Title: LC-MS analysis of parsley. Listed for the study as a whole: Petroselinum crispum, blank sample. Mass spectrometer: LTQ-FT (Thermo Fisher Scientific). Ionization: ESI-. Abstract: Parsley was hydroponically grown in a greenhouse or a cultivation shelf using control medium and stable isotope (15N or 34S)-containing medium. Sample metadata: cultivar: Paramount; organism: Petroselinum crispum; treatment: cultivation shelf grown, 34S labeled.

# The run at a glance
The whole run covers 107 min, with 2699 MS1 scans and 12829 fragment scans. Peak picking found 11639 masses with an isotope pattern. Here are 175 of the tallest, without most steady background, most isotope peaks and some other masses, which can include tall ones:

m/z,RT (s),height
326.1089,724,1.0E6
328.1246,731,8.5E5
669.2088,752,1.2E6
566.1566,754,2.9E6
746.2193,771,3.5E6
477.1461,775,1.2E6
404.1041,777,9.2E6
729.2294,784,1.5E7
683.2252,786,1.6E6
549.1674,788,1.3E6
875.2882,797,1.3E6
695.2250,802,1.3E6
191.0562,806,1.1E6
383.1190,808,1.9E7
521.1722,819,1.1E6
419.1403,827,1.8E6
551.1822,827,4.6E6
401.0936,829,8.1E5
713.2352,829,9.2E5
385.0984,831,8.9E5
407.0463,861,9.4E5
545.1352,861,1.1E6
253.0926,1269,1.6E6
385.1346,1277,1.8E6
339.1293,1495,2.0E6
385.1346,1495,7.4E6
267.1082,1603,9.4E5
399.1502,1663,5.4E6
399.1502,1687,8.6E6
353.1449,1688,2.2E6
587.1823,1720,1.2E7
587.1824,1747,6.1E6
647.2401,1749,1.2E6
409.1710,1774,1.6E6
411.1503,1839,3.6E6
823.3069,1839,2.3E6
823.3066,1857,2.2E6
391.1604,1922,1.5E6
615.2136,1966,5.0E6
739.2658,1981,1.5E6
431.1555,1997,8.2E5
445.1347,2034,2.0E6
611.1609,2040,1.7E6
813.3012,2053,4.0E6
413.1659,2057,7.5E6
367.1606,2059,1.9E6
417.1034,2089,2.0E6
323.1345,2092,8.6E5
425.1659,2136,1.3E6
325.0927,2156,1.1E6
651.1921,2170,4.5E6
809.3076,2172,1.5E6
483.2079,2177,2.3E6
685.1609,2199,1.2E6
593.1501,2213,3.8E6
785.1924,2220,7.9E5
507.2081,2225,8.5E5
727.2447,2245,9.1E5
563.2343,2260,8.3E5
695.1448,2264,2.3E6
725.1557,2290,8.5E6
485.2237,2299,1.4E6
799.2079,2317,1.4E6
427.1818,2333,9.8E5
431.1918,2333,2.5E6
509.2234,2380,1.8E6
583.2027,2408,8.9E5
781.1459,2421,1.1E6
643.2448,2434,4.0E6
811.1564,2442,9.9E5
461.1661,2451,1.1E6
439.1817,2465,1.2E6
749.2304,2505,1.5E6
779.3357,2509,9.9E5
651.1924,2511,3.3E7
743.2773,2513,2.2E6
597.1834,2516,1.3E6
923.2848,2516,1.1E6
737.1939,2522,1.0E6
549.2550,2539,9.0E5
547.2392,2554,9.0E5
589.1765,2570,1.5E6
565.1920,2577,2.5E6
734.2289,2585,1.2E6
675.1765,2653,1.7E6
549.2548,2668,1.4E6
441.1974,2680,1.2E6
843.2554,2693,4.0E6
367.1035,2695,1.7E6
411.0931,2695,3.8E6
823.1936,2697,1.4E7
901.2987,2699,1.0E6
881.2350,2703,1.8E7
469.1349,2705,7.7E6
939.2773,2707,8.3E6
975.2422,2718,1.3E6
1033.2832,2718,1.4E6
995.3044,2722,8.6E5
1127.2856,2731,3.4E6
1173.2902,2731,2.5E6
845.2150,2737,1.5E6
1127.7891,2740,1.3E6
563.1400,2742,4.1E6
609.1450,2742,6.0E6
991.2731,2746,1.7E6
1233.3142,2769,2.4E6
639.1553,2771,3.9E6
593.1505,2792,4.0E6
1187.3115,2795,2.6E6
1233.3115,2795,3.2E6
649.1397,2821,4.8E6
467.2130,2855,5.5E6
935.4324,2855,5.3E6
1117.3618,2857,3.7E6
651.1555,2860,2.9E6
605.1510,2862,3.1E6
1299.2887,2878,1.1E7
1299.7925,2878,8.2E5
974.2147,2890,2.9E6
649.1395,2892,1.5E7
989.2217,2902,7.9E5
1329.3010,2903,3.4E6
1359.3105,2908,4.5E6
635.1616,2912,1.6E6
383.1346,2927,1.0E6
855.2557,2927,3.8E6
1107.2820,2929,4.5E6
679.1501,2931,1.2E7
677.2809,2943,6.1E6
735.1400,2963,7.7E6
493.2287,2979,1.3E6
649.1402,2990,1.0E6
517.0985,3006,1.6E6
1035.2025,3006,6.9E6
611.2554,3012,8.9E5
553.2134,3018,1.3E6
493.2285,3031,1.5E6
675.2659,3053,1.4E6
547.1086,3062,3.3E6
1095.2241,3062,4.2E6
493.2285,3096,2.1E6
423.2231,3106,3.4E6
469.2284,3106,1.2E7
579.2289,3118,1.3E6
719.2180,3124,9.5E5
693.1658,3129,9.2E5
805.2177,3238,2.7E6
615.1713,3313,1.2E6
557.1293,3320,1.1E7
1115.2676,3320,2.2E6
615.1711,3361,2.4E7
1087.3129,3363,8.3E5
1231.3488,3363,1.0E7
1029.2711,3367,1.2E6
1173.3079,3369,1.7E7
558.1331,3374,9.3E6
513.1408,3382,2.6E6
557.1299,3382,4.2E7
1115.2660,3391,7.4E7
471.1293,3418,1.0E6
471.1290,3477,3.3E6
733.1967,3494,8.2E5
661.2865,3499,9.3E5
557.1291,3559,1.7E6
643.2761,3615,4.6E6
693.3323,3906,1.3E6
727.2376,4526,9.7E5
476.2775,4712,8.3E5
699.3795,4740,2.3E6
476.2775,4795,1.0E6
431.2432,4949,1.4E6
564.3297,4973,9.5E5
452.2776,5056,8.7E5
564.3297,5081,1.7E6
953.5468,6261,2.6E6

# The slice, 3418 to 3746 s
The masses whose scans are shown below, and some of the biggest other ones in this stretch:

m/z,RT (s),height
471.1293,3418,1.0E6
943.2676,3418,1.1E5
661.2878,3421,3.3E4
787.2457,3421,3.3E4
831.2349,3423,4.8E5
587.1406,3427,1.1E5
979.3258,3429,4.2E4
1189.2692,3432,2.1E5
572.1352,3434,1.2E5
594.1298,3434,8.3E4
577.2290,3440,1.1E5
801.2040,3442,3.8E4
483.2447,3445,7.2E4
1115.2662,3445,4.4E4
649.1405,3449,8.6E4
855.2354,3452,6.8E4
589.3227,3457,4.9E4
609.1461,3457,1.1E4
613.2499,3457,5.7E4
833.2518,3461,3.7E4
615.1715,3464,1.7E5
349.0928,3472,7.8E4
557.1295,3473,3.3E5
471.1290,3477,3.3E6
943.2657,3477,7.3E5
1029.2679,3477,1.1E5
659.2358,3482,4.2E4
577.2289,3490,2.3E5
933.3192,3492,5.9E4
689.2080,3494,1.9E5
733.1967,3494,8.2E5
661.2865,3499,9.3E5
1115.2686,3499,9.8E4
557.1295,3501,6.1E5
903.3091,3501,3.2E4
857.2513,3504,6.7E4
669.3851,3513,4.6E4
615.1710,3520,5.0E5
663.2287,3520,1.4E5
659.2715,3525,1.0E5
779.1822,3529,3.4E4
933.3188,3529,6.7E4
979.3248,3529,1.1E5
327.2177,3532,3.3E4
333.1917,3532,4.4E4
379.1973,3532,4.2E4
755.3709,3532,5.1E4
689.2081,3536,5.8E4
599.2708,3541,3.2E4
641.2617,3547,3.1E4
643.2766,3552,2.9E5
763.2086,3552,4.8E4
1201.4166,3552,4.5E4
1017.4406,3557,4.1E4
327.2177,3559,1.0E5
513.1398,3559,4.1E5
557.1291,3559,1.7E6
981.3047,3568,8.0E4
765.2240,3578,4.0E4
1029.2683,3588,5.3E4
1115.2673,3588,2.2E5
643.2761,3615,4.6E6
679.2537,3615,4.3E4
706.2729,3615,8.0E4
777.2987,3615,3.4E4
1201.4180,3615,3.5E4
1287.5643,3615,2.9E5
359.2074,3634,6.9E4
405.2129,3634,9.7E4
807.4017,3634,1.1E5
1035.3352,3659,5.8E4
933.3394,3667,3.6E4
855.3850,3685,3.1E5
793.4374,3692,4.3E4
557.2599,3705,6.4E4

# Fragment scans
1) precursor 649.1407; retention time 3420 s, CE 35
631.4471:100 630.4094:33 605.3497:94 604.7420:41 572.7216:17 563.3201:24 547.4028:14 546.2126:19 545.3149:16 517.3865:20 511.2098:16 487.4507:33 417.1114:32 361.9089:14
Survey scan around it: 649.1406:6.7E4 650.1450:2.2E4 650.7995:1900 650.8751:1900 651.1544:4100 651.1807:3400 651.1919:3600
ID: Best ion formula, uncertain: C29H29O17-. Some main peaks are unassigned, so the spectrum may be mixed.

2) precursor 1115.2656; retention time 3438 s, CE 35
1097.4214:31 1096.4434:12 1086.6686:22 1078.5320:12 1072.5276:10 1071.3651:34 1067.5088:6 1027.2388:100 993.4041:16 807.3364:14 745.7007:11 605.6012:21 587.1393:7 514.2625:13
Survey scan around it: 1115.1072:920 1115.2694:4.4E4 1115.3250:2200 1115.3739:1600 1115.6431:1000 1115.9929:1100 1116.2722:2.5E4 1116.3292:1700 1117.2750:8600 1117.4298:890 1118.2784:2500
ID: Best ion formula, uncertain: C54H51O26-. This ion alone may not settle the call. Some main peaks are unassigned, so the spectrum may be mixed.

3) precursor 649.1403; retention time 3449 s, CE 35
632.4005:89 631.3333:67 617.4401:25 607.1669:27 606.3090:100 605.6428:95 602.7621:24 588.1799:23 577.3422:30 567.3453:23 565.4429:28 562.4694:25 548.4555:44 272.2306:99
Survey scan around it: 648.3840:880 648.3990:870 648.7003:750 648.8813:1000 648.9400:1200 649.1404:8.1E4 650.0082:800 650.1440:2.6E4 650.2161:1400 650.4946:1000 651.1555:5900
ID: Best ion formula, uncertain: C29H29O17-. Some main peaks are unassigned, so the spectrum may be mixed.

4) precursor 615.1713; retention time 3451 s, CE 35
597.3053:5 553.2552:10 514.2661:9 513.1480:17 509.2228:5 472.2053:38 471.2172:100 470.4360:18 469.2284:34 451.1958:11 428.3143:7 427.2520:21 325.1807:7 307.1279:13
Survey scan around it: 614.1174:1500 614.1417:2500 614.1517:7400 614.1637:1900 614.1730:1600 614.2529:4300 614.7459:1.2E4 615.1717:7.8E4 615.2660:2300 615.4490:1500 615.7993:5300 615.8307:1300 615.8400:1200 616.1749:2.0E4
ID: The ion is C30H31O14-. A better scan would help confirm this. Some main peaks are unassigned, so the spectrum may be mixed.

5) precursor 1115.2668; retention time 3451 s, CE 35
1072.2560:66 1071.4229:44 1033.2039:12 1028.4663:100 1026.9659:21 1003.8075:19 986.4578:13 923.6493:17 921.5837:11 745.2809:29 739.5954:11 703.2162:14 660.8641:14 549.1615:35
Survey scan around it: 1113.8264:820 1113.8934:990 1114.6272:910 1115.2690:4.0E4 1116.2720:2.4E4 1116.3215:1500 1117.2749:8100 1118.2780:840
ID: Best ion formula, uncertain: C54H51O26-. This ion alone may not settle the call. Some main peaks are unassigned, so the spectrum may be mixed.

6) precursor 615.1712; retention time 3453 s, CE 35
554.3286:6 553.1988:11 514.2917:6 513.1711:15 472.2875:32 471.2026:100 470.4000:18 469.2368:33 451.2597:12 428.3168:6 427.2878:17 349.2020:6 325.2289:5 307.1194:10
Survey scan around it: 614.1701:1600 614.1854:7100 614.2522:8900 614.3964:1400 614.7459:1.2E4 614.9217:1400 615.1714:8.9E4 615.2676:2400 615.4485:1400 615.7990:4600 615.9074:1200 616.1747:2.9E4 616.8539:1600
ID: The ion is C30H31O14-. A better scan would help confirm this. Some main peaks are unassigned, so the spectrum may be mixed.

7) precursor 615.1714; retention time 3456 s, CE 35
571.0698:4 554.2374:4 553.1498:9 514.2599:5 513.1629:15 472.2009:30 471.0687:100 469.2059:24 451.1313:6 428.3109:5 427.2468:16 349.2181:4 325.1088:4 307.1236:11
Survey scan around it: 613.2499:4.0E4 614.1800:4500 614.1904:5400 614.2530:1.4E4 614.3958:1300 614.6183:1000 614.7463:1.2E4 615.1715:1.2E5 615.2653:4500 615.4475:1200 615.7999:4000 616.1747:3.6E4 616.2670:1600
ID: The ion is C30H31O14-. A better scan would help confirm this. Some main peaks are unassigned, so the spectrum may be mixed.

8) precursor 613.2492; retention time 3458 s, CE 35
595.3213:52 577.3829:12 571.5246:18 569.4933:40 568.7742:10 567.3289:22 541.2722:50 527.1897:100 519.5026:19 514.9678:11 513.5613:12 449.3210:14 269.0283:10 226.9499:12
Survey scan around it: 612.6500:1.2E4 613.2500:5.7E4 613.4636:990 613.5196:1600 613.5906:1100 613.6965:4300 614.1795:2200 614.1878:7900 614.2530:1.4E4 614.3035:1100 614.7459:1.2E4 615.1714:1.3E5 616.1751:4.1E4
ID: Best ion formula, uncertain: C29H41O14-. Some main peaks are unassigned, so the spectrum may be mixed.

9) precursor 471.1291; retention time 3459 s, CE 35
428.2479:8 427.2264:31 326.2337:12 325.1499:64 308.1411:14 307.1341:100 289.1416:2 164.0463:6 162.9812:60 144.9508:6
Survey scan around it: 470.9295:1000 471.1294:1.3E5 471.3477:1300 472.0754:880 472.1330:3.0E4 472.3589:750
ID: The ion is C24H23O10-. A better scan would help confirm this. Some main peaks are unassigned, so the spectrum may be mixed.

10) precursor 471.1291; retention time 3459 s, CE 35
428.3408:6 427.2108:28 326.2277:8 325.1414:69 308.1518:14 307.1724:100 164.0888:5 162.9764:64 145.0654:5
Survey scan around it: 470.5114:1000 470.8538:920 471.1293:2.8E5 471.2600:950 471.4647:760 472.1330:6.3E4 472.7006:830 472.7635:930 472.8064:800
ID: The ion is C24H23O10-. A better scan would help confirm this.

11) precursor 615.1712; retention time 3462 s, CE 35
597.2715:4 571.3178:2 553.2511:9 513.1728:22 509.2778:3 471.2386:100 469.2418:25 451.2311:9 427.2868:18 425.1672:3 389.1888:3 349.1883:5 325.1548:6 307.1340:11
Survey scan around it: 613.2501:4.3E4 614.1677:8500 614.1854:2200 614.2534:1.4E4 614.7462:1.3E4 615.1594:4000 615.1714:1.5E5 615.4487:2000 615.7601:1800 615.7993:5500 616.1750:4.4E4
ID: The ion is C30H31O14-. A better scan would help confirm this. Some main peaks are unassigned, so the spectrum may be mixed.

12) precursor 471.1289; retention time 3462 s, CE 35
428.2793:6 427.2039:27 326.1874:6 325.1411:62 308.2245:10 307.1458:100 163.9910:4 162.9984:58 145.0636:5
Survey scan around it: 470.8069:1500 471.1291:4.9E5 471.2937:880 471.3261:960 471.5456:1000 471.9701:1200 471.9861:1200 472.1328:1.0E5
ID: The ion is C24H23O10-. A better scan would help confirm this. Some main peaks are unassigned, so the spectrum may be mixed.

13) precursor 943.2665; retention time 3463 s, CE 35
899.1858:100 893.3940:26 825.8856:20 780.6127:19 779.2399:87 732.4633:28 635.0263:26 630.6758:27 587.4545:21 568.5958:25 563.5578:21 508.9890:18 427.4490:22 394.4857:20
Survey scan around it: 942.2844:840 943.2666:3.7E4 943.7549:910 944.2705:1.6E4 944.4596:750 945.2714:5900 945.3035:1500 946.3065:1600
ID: Best ion formula, uncertain: C48H47O20-. Some main peaks are unassigned, so the spectrum may be mixed.

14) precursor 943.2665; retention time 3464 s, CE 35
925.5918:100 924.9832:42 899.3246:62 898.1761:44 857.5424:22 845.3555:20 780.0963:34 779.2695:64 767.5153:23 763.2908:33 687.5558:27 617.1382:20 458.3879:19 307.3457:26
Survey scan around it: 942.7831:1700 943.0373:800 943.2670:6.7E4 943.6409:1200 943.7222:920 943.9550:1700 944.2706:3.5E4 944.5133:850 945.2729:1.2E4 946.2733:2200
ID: Best ion formula, uncertain: C48H47O20-. Some main peaks are unassigned, so the spectrum may be mixed.

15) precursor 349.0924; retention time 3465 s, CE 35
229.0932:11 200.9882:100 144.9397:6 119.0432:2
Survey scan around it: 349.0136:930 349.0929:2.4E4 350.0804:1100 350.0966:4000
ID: Best ion formula, uncertain: C17H17O8-. A better scan would help confirm this. Some main peaks are unassigned, so the spectrum may be mixed.

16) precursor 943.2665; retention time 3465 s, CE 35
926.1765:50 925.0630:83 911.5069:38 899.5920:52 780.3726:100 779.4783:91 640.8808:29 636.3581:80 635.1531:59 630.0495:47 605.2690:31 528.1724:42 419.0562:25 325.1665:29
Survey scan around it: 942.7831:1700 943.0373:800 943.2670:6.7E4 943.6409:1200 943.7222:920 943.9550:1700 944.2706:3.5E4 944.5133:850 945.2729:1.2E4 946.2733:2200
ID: Best ion formula, uncertain: C48H47O20-. Some main peaks are unassigned, so the spectrum may be mixed.

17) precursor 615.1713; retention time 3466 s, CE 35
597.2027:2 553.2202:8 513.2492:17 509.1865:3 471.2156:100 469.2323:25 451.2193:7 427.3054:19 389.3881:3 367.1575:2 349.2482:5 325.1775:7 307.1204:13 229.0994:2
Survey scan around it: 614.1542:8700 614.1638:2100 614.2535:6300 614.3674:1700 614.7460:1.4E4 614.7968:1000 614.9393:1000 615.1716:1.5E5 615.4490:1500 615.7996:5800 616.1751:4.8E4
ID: The ion is C30H31O14-. A better scan would help confirm this. Some main peaks are unassigned, so the spectrum may be mixed.

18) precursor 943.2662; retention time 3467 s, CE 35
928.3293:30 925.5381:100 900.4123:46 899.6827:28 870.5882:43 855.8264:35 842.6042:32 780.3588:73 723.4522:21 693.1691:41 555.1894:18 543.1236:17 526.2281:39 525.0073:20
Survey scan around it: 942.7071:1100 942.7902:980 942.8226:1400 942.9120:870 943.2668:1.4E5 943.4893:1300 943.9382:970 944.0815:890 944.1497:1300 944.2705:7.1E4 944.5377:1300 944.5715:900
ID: Best ion formula, uncertain: C48H47O20-. Some main peaks are unassigned, so the spectrum may be mixed.

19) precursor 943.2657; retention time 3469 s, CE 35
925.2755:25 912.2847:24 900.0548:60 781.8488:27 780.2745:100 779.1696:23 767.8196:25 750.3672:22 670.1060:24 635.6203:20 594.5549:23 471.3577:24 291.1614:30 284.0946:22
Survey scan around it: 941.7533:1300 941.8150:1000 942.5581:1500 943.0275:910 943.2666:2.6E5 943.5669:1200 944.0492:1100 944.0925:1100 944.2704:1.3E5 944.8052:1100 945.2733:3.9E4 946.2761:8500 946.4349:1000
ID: Best ion formula, uncertain: C48H47O20-. A better scan would help confirm this. Some main peaks are unassigned, so the spectrum may be mixed.

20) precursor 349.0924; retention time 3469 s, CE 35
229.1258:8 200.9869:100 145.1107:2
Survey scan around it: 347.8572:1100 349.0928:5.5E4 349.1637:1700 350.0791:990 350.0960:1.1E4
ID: The ion is C17H17O8-. A better scan would help confirm this. Some main peaks are unassigned, so the spectrum may be mixed.

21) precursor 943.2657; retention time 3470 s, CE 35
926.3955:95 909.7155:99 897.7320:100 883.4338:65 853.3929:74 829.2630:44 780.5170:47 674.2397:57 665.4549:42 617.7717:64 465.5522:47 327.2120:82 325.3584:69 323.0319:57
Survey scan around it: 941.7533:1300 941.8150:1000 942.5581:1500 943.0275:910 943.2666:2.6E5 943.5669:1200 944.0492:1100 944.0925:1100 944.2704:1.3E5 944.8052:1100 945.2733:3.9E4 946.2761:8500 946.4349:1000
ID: Best ion formula, uncertain: C48H47O20-. Some main peaks are unassigned, so the spectrum may be mixed.

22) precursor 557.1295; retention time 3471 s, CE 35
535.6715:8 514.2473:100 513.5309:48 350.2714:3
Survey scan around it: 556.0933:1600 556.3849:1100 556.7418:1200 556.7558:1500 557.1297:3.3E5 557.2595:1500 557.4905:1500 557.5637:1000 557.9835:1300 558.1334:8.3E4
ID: Best ion formula, uncertain: C27H25O13-. A better scan would help confirm this. Some main peaks are unassigned, so the spectrum may be mixed.

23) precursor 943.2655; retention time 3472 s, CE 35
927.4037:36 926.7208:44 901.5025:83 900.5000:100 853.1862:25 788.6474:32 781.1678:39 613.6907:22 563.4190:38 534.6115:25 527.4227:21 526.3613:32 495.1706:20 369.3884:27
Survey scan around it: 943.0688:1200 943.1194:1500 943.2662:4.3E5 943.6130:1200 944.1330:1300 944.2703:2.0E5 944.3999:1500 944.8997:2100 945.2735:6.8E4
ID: Best ion formula, uncertain: C48H47O20-. Some main peaks are unassigned, so the spectrum may be mixed.

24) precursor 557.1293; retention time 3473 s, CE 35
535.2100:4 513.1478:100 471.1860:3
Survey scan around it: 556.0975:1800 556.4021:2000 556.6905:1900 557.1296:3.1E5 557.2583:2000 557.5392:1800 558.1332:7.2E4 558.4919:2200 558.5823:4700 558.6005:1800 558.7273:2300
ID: Best ion formula, uncertain: C27H25O13-. A better scan would help confirm this.

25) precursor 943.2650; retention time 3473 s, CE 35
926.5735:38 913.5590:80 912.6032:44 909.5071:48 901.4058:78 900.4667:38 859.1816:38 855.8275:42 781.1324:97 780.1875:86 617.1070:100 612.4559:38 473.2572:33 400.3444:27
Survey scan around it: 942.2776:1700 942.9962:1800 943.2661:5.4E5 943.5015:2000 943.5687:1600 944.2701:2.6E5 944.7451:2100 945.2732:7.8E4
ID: Best ion formula, uncertain: C48H47O20-. A better scan would help confirm this. Some main peaks are unassigned, so the spectrum may be mixed.

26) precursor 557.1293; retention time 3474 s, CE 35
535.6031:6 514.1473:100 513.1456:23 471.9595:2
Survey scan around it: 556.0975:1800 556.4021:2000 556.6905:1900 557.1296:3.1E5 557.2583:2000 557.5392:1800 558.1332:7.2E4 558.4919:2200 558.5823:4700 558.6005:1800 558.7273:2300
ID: Best ion formula, uncertain: C27H25O13-. A better scan would help confirm this. Some main peaks are unassigned, so the spectrum may be mixed.

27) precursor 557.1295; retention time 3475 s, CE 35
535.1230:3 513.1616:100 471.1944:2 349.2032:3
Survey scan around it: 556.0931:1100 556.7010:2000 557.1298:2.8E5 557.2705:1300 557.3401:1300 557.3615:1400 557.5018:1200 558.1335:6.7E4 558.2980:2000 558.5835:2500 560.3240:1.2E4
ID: Best ion formula, uncertain: C27H25O13-. A better scan would help confirm this. Some main peaks are unassigned, so the spectrum may be mixed.

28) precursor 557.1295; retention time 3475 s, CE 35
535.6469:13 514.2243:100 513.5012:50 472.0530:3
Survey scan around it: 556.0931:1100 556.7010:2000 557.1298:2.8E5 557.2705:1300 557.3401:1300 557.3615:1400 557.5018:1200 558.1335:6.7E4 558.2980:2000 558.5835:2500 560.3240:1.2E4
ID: Best ion formula, uncertain: C27H25O13-. A better scan would help confirm this. Some main peaks are unassigned, so the spectrum may be mixed.

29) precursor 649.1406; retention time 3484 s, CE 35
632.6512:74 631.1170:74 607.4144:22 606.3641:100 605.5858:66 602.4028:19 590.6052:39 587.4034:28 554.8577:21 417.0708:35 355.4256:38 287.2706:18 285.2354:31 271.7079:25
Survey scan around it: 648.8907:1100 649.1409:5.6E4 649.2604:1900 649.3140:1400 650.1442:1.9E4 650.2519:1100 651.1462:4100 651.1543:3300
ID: Best ion formula, uncertain: C29H29O17-. Some main peaks are unassigned, so the spectrum may be mixed.

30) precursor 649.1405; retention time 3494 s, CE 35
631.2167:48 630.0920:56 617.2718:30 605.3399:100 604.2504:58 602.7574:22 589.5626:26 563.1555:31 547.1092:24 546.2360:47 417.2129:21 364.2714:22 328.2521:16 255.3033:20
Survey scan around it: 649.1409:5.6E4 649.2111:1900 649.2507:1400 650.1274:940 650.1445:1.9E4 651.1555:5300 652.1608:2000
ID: Best ion formula, uncertain: C29H29O17-. Some main peaks are unassigned, so the spectrum may be mixed.

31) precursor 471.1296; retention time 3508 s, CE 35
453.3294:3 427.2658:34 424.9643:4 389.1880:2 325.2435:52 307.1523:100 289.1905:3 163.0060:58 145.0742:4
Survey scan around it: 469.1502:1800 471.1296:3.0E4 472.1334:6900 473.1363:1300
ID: The ion is C24H23O10-. A better scan would help confirm this. Some main peaks are unassigned, so the spectrum may be mixed.

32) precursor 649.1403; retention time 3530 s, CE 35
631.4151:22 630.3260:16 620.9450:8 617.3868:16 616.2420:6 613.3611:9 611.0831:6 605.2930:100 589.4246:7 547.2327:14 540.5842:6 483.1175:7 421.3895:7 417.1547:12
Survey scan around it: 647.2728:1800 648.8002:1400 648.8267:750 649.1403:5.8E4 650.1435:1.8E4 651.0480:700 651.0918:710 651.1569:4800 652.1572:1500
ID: Best ion formula, uncertain: C29H29O17-. Some main peaks are unassigned, so the spectrum may be mixed.

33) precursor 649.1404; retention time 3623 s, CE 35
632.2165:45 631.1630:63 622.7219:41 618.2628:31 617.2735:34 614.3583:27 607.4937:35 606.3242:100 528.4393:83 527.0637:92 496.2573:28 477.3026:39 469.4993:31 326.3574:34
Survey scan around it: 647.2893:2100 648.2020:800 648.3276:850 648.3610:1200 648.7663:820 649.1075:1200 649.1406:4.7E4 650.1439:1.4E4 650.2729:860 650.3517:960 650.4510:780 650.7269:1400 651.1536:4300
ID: Best ion formula, uncertain: C29H29O17-. Some main peaks are unassigned, so the spectrum may be mixed.

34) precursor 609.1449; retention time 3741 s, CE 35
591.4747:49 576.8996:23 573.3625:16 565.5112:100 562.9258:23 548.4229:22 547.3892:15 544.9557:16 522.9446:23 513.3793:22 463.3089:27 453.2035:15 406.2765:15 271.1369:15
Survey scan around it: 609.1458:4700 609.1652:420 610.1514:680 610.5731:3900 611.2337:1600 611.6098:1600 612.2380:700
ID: Best ion formula, uncertain: C27H29O16-. Some main peaks are unassigned, so the spectrum may be mixed.

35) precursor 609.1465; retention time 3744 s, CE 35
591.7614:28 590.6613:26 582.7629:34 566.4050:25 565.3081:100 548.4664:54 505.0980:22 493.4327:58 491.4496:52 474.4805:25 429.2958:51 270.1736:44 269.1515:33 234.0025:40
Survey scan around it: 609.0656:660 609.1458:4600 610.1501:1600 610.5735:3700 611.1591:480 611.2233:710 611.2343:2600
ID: Best ion formula, uncertain: C27H29O16-. Some main peaks are unassigned, so the spectrum may be mixed.

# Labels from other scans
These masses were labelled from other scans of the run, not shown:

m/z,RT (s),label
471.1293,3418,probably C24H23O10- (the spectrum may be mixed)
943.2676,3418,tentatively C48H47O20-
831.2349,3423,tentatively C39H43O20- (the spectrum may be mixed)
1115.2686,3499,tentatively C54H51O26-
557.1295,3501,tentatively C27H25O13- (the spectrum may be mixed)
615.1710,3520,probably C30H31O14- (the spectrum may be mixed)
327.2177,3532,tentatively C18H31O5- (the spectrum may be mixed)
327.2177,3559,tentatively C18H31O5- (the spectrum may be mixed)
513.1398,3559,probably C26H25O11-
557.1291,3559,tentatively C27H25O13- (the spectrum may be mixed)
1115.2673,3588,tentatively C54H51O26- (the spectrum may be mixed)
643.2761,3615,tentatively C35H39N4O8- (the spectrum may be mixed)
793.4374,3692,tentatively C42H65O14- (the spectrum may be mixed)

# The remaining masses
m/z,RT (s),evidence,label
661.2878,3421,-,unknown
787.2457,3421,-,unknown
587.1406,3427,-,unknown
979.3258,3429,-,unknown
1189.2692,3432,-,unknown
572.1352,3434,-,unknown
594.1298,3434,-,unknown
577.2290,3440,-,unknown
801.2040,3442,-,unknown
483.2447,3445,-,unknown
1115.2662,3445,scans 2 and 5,tentatively C54H51O26- (the spectrum may be mixed)
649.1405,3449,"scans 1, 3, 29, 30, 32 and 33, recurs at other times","tentatively C29H29O17- (the spectrum may be mixed) (perhaps background, or a peak's tail)"
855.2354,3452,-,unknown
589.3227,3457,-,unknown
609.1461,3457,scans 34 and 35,tentatively C27H29O16- (the spectrum may be mixed)
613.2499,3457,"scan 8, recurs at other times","tentatively C29H41O14- (the spectrum may be mixed) (perhaps background, or a peak's tail)"
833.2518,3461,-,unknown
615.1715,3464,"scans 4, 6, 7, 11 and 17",probably C30H31O14- (the spectrum may be mixed)
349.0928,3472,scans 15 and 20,tentatively C17H17O8- (the spectrum may be mixed)
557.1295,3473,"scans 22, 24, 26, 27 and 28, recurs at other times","tentatively C27H25O13- (the spectrum may be mixed) (perhaps background, or a peak's tail)"
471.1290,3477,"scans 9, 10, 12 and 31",probably C24H23O10- (the spectrum may be mixed)
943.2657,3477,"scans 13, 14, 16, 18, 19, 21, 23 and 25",tentatively C48H47O20- (the spectrum may be mixed)
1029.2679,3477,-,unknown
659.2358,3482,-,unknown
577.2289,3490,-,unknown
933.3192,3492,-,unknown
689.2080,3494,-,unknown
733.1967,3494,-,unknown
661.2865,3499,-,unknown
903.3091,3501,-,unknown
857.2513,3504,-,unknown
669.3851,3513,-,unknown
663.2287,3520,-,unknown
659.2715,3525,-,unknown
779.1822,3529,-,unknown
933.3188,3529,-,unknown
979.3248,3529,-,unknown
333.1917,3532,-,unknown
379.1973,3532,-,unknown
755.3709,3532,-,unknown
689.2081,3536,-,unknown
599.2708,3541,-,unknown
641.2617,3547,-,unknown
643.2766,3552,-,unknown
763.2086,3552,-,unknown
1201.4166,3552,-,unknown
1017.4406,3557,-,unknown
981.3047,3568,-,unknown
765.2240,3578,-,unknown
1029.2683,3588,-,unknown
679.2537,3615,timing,probably [M+Cl]- of the molecule that gives 643.2761 (tentatively C35H40N4O8)
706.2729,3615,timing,probably [M+NO3]- of the molecule that gives 643.2761 (tentatively C35H40N4O8)
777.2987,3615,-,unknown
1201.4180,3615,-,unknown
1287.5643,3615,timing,probably [2M-H]- of the molecule that gives 643.2761 (tentatively C35H40N4O8)
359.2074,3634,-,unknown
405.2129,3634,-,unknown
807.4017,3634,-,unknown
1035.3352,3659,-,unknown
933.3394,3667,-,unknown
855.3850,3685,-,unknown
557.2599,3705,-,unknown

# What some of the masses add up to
- At 3615 s, 4 masses probably come from one molecule, C35H40N4O8: 643.2761 [M-H]-, 679.2537 [M+Cl]-, 706.2729 [M+NO3]- and 1287.5643 [2M-H]-.